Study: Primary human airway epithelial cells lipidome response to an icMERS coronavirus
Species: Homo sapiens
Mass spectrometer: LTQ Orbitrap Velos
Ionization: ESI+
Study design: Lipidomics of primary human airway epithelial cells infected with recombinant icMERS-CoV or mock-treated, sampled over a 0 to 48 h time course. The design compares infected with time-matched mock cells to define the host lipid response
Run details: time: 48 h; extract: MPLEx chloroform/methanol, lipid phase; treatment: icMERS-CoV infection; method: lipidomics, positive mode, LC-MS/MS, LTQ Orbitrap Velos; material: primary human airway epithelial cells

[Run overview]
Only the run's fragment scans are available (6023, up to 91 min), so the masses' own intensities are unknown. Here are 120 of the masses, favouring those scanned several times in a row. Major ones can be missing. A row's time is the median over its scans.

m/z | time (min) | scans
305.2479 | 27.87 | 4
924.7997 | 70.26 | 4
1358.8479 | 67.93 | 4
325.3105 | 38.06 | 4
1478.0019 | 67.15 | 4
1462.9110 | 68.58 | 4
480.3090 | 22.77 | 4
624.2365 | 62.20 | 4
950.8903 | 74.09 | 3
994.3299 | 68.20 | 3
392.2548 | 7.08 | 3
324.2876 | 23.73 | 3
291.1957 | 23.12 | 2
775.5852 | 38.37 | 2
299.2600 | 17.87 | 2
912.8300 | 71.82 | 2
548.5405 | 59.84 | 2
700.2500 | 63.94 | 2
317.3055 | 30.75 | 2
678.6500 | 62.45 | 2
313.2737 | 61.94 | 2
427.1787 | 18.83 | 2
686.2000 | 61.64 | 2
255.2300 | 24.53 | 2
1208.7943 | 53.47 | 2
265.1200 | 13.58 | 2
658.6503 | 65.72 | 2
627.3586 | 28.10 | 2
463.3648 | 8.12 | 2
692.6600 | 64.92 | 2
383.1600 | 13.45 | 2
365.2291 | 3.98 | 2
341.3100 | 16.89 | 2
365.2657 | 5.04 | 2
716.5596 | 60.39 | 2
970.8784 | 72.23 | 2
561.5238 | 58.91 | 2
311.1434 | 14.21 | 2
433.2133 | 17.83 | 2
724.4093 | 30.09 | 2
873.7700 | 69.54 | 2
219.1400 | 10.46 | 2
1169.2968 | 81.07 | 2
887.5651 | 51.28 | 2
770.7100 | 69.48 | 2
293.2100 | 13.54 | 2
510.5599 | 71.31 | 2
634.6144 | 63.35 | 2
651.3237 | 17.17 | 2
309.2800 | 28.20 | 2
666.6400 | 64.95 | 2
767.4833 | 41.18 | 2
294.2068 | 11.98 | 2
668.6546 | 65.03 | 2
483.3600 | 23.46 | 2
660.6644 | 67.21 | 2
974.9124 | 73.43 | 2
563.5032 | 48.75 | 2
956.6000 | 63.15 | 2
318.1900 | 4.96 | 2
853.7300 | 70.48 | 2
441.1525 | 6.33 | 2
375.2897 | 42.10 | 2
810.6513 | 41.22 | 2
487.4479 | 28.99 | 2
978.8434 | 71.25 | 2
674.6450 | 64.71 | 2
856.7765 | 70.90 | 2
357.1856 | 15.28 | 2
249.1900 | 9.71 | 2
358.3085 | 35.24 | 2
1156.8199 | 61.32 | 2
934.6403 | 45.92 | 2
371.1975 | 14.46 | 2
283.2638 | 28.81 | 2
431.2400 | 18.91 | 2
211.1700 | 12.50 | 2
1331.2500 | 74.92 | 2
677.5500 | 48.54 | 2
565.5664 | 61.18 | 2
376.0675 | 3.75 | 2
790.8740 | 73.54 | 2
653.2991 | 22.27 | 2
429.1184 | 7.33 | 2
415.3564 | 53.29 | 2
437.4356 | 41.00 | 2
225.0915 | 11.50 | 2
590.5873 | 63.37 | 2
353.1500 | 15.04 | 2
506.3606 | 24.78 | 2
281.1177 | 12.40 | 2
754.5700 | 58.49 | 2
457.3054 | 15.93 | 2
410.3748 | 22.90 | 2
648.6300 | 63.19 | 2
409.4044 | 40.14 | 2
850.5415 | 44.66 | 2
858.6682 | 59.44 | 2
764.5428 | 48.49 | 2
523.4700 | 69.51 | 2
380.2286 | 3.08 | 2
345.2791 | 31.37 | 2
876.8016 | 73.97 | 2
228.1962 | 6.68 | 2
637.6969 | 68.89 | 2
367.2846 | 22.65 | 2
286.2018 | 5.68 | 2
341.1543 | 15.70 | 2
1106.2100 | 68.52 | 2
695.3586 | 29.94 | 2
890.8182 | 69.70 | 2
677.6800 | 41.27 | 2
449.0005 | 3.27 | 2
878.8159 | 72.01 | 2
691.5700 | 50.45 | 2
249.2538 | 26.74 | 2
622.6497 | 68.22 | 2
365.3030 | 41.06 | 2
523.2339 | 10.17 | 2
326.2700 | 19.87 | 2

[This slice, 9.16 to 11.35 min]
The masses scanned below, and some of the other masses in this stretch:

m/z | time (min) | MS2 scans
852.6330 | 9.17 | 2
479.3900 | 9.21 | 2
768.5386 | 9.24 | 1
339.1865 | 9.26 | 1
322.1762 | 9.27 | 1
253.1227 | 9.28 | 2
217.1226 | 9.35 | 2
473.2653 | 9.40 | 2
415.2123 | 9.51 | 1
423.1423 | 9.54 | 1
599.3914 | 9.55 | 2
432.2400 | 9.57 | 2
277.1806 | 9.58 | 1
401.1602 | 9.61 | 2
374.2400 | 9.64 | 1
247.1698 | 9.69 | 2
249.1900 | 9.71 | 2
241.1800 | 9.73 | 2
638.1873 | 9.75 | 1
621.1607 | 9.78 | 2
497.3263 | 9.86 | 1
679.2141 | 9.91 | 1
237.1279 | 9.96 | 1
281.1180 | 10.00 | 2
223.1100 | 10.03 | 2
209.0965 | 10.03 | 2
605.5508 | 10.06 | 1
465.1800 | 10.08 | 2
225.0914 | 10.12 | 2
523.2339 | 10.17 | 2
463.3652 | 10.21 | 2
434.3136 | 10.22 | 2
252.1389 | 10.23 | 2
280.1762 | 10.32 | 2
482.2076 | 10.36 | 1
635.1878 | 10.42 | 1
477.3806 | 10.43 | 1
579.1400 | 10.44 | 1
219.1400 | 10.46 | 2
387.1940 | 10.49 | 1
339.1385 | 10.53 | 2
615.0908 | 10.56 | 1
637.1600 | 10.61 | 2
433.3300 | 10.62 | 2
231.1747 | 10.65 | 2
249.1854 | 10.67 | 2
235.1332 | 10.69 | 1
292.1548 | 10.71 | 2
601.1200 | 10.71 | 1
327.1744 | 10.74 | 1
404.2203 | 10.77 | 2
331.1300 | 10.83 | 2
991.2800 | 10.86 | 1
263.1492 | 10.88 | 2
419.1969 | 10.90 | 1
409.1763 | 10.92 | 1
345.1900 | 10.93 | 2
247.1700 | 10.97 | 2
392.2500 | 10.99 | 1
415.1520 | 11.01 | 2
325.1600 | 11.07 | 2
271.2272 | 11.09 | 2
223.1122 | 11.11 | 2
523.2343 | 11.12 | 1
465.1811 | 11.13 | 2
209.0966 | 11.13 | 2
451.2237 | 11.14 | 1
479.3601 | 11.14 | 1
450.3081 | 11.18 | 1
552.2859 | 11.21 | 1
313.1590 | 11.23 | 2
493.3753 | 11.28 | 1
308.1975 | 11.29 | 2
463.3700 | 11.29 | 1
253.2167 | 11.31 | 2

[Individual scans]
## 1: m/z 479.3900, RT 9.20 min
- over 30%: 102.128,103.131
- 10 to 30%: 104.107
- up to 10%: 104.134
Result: Small ions: 104.107 C5H14NO+, 102.128 C6H16N+.

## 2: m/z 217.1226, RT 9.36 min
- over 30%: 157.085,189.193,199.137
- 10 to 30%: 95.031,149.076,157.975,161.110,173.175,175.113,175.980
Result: Neutral losses: C2H2O to 175.113. Composition C14H17O2+; not identified further. This scan alone may not settle the call. Much of the strong signal is not assigned to this ion.

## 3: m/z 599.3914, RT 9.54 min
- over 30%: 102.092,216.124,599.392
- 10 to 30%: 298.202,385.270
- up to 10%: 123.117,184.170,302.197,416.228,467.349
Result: Small ions: 123.117 C9H15+, 102.092 C5H12NO+. Tentative formulas, best first: C31H55N2O9+ 0.29.

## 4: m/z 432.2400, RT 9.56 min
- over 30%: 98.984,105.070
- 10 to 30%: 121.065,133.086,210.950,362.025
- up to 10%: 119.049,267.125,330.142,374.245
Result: Tentative composition C25H30N5O2+. Estimated probability 0.51.

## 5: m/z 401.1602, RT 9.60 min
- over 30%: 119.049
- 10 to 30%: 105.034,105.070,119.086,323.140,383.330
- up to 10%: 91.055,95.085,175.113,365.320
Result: Small ions: 119.086 C9H11+, 105.070 C8H9+, 91.055 C7H7+.

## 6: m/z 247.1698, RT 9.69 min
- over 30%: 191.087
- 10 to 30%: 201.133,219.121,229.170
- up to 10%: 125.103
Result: Composition C16H23O2+; not identified further. This scan alone may not settle the call. Much of the strong signal is not assigned to this ion.

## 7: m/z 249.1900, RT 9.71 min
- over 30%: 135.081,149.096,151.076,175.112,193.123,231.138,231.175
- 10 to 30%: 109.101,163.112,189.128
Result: No confident match or formula.

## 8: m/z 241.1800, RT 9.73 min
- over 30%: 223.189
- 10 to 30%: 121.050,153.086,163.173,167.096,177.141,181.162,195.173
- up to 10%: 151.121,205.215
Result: Composition C14H25O3+; not identified further. This scan alone may not settle the call. Much of the strong signal is not assigned to this ion.

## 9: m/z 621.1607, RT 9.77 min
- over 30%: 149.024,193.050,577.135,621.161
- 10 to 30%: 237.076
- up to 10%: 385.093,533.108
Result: Tentative composition C32H29O13+. Another ion of the same compound would help confirm this. Estimated probability 0.71.

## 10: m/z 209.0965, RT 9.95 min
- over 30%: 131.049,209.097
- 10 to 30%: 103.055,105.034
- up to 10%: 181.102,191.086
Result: Assigned ions: 191.086 C15H11+, 131.049 C9H7O+, 105.034 C7H5O+, 103.055 C8H7+. Ion C15H13O+, likely [M+H]+ of C15H12O; structure open. Estimated probability 1.00. Likely class: Linear 1,3-diarylpropanoids.
Structure candidates for C15H12O [M+H]+, most likely first:
- Chalcone, O=C(C=Cc1ccccc1)c1ccccc1: 0.49
- something else: 0.51

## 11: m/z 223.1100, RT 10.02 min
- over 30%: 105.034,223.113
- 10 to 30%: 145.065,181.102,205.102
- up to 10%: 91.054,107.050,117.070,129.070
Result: Ion C16H15O+, likely [M+H]+ of C16H14O; structure open. Estimated probability 0.85.
Structure candidates for C16H14O [M+H]+, most likely first:
- Dypnone, CC(=CC(=O)c1ccccc1)c1ccccc1: 0.07
- 3-(4-methylphenyl)-1-phenylprop-2-en-1-one, Cc1ccc(C=CC(=O)c2ccccc2)cc1: 0.07
- 3-cyclohepta-1,3,6-trien-1-yl-1-phenylprop-2-en-1-one, O=C(C=CC1=CC=CCC=C1)c1ccccc1: 0.07
- 3-cyclohepta-1,4,6-trien-1-yl-1-phenylprop-2-en-1-one, O=C(C=CC1=CCC=CC=C1)c1ccccc1: 0.03
- something else: 0.76

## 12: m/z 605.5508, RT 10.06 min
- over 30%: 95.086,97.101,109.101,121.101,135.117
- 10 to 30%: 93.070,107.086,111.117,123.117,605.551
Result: Peaks explained: 135.117 C10H15+, 123.117 C9H15+, 121.101 C9H13+, 109.101 C8H13+, 97.101 C7H13+, 95.086 C7H11+. Composition C39H73O4+; not identified further. Estimated probability 1.00. Likely class: Glycerolipids.

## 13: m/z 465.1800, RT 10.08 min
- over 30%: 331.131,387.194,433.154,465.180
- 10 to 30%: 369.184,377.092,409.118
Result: Neutral losses: CH4O to 433.154, C4H8 to 409.118. Tentative formulas, best first: C21H29N4O6S+ 0.24.

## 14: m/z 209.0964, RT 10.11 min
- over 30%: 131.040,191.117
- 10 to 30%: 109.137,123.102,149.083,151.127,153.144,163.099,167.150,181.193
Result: Composition C15H13O+; not identified further. This scan alone may not settle the call. Much of the strong signal is not assigned to this ion.

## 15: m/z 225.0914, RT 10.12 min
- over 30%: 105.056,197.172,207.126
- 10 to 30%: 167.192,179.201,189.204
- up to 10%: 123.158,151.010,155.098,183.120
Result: Composition C15H13O2+; not identified further. This scan alone may not settle the call. Much of the strong signal is not assigned to this ion.

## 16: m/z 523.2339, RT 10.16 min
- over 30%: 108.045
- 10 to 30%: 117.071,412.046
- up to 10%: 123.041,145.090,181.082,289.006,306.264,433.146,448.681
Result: Small ions: 117.071 C9H9+, 108.045 C6H6NO+.

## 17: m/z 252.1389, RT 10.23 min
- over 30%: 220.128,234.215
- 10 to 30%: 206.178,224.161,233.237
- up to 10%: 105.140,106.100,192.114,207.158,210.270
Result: Composition C17H18NO+; not identified further. This scan alone may not settle the call. Much of the strong signal is not assigned to this ion.

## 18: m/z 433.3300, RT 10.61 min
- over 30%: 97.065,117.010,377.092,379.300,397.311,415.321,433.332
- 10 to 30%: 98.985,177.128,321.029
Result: Neutral losses: H2O to 415.321, 2 H2O to 397.311, 3 H2O to 379.300. Tentative composition C27H45O4+. Estimated probability 0.63.

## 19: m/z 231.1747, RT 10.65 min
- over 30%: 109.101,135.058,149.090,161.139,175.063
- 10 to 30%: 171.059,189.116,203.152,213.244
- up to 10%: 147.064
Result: Composition C16H23O+; not identified further. This scan alone may not settle the call. Much of the strong signal is not assigned to this ion.

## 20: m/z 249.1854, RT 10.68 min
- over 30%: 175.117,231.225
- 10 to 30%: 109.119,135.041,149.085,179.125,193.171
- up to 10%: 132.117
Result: Composition C16H25O2+; not identified further. This scan alone may not settle the call. Much of the strong signal is not assigned to this ion.

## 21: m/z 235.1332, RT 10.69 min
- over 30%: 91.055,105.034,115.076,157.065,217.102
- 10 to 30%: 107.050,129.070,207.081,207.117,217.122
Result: Peaks explained: 105.034 C7H5O+, 91.055 C7H7+. Ion C14H19O3+, likely [M+H]+ of C14H18O3; structure open. Estimated probability 0.94.
Structure candidates for C14H18O3 [M+H]+, most likely first:
- O=C(O)C(O)(c1ccccc1)C1CCCCC1: 0.13
- something else: 0.87

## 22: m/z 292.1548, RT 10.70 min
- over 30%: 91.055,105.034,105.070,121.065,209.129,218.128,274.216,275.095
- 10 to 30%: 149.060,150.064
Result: Small ions: 105.070 C8H9+, 91.055 C7H7+.

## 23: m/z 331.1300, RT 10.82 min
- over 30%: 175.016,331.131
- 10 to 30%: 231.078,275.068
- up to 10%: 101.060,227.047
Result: Neutral losses: C4H8 to 275.068. Assigned product ions: 275.068 C11H16O6P+, 231.078 C10H16O4P+, 175.016 C6H8O4P+. Tentative composition C15H24O6P+. Estimated probability 0.50.
Structure candidates for C15H23O6P [M+H]+, most likely first:
- CCCCOP(=O)(OCC1(CO)COC1)Oc1ccccc1 (in silico): 0.15
- something else: 0.85

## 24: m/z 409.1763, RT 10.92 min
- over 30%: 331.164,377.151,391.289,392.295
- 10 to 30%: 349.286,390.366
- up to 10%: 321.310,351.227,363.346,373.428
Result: Neutral losses: CH4O to 377.151. Tentative composition C23H25N2O5+.

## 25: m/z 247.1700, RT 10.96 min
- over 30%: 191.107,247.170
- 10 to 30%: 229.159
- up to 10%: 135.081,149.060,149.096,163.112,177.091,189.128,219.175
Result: Fragments: 229.159 C16H21O+, 191.107 C12H15O2+. Ion C16H23O2+, likely [M+H]+ of C16H22O2; structure open. Estimated probability 0.73.

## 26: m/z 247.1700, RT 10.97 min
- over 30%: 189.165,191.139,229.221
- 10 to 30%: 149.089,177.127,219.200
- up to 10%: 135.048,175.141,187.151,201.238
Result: Composition C16H23O2+; not identified further. This scan alone may not settle the call. Much of the strong signal is not assigned to this ion.

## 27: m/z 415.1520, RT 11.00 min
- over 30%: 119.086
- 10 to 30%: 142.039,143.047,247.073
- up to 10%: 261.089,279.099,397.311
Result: Small ions: 119.086 C9H11+. Tentative formulas, best first: C19H28O8P+ 0.50; C24H24NaO5+ 0.16.

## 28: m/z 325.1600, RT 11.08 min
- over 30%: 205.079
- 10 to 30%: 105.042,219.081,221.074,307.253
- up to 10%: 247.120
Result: Composition C24H21O+; not identified further. This scan alone may not settle the call. Much of the strong signal is not assigned to this ion.

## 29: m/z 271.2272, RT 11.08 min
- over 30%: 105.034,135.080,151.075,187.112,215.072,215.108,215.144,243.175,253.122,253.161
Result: Not annotated.

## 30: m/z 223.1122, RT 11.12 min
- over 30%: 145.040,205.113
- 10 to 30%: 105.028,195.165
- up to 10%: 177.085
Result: Composition C16H15O+; not identified further. This scan alone may not settle the call. Much of the strong signal is not assigned to this ion.

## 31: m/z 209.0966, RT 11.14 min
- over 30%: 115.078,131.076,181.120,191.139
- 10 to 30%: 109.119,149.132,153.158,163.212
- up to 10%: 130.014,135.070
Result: Tentative composition C15H13O+. This scan alone may not settle the call. Much of the strong signal is not assigned to this ion.

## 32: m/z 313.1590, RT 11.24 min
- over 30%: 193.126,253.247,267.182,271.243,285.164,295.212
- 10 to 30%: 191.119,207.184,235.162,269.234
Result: Neutral losses: CO to 285.164. Composition C23H21O+; not identified further. This scan alone may not settle the call. Much of the strong signal is not assigned to this ion.

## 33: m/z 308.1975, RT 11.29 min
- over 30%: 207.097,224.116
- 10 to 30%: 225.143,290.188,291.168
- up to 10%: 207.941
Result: Neutral losses: H2O to 290.188. Composition C16H26N3O3+; not identified further. This scan alone may not settle the call.

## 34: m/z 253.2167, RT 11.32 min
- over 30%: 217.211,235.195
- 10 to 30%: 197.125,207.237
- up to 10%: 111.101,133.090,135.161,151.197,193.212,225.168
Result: Composition C16H29O2+; not identified further. This scan alone may not settle the call. Much of the strong signal is not assigned to this ion.

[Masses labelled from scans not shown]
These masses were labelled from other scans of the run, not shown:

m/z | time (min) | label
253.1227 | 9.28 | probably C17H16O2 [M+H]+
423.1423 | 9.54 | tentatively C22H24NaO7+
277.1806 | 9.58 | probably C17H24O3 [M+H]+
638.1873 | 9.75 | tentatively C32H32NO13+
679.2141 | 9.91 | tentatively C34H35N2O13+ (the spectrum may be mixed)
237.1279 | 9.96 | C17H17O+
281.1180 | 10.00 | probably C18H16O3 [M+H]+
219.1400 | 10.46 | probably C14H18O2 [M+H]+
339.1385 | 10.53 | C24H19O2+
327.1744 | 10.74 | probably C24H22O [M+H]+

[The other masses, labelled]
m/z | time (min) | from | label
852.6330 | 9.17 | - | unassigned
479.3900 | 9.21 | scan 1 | unassigned
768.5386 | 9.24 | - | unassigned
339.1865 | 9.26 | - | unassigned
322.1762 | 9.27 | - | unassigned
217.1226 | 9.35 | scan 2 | probably C14H17O2+ (the spectrum may be mixed)
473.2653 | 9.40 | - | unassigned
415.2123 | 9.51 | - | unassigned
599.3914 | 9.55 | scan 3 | unassigned
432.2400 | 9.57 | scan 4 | tentatively C25H30N5O2+
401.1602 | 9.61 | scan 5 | unassigned
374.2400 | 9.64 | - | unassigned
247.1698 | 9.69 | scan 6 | probably C16H23O2+ (the spectrum may be mixed)
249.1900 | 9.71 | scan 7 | unassigned
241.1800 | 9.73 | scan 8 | probably C14H25O3+ (the spectrum may be mixed)
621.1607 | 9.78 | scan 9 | tentatively C32H29O13+
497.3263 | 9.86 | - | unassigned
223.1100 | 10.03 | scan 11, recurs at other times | probably C16H14O [M+H]+ (perhaps background, or a peak's tail)
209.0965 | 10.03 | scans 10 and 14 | probably C15H12O [M+H]+
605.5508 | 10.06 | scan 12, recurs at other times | C39H73O4+ (perhaps background, or a peak's tail)
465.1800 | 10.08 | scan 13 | unassigned
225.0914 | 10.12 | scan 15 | probably C15H13O2+ (the spectrum may be mixed)
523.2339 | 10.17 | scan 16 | unassigned
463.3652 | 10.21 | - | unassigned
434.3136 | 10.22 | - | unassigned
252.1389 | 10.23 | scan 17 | probably C17H18NO+ (the spectrum may be mixed)
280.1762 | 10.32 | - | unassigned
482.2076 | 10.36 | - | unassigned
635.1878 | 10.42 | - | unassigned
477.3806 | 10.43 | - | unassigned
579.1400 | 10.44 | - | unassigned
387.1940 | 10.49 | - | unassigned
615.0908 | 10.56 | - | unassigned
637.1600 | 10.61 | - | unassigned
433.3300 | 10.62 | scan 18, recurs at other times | tentatively C27H45O4+ (perhaps background, or a peak's tail)
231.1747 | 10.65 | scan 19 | probably C16H23O+ (the spectrum may be mixed)
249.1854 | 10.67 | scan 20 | probably C16H25O2+ (the spectrum may be mixed)
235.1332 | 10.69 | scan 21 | probably C14H18O3 [M+H]+
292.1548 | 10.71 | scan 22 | unassigned
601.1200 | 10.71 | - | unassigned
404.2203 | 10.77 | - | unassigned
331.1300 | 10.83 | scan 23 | tentatively C15H24O6P+
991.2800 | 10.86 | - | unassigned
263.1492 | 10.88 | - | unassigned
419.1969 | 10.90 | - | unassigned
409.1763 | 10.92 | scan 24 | tentatively C23H25N2O5+
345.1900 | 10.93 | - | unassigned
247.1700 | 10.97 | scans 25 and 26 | probably C16H22O2 [M+H]+
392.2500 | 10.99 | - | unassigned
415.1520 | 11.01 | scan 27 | unassigned
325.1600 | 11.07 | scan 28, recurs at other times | probably C24H21O+ (the spectrum may be mixed) (perhaps background, or a peak's tail)
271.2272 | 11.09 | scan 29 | unassigned
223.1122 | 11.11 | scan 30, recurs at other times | probably C16H15O+ (the spectrum may be mixed) (perhaps background, or a peak's tail)
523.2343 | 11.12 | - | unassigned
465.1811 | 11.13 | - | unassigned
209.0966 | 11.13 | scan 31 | tentatively C15H13O+ (the spectrum may be mixed)
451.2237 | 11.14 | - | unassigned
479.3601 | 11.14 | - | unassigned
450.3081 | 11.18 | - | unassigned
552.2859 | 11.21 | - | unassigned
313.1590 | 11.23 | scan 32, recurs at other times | probably C23H21O+ (the spectrum may be mixed) (perhaps background, or a peak's tail)
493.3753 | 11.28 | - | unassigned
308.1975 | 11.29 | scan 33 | probably C16H26N3O3+
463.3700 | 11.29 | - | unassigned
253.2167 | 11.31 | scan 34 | probably C16H29O2+ (the spectrum may be mixed)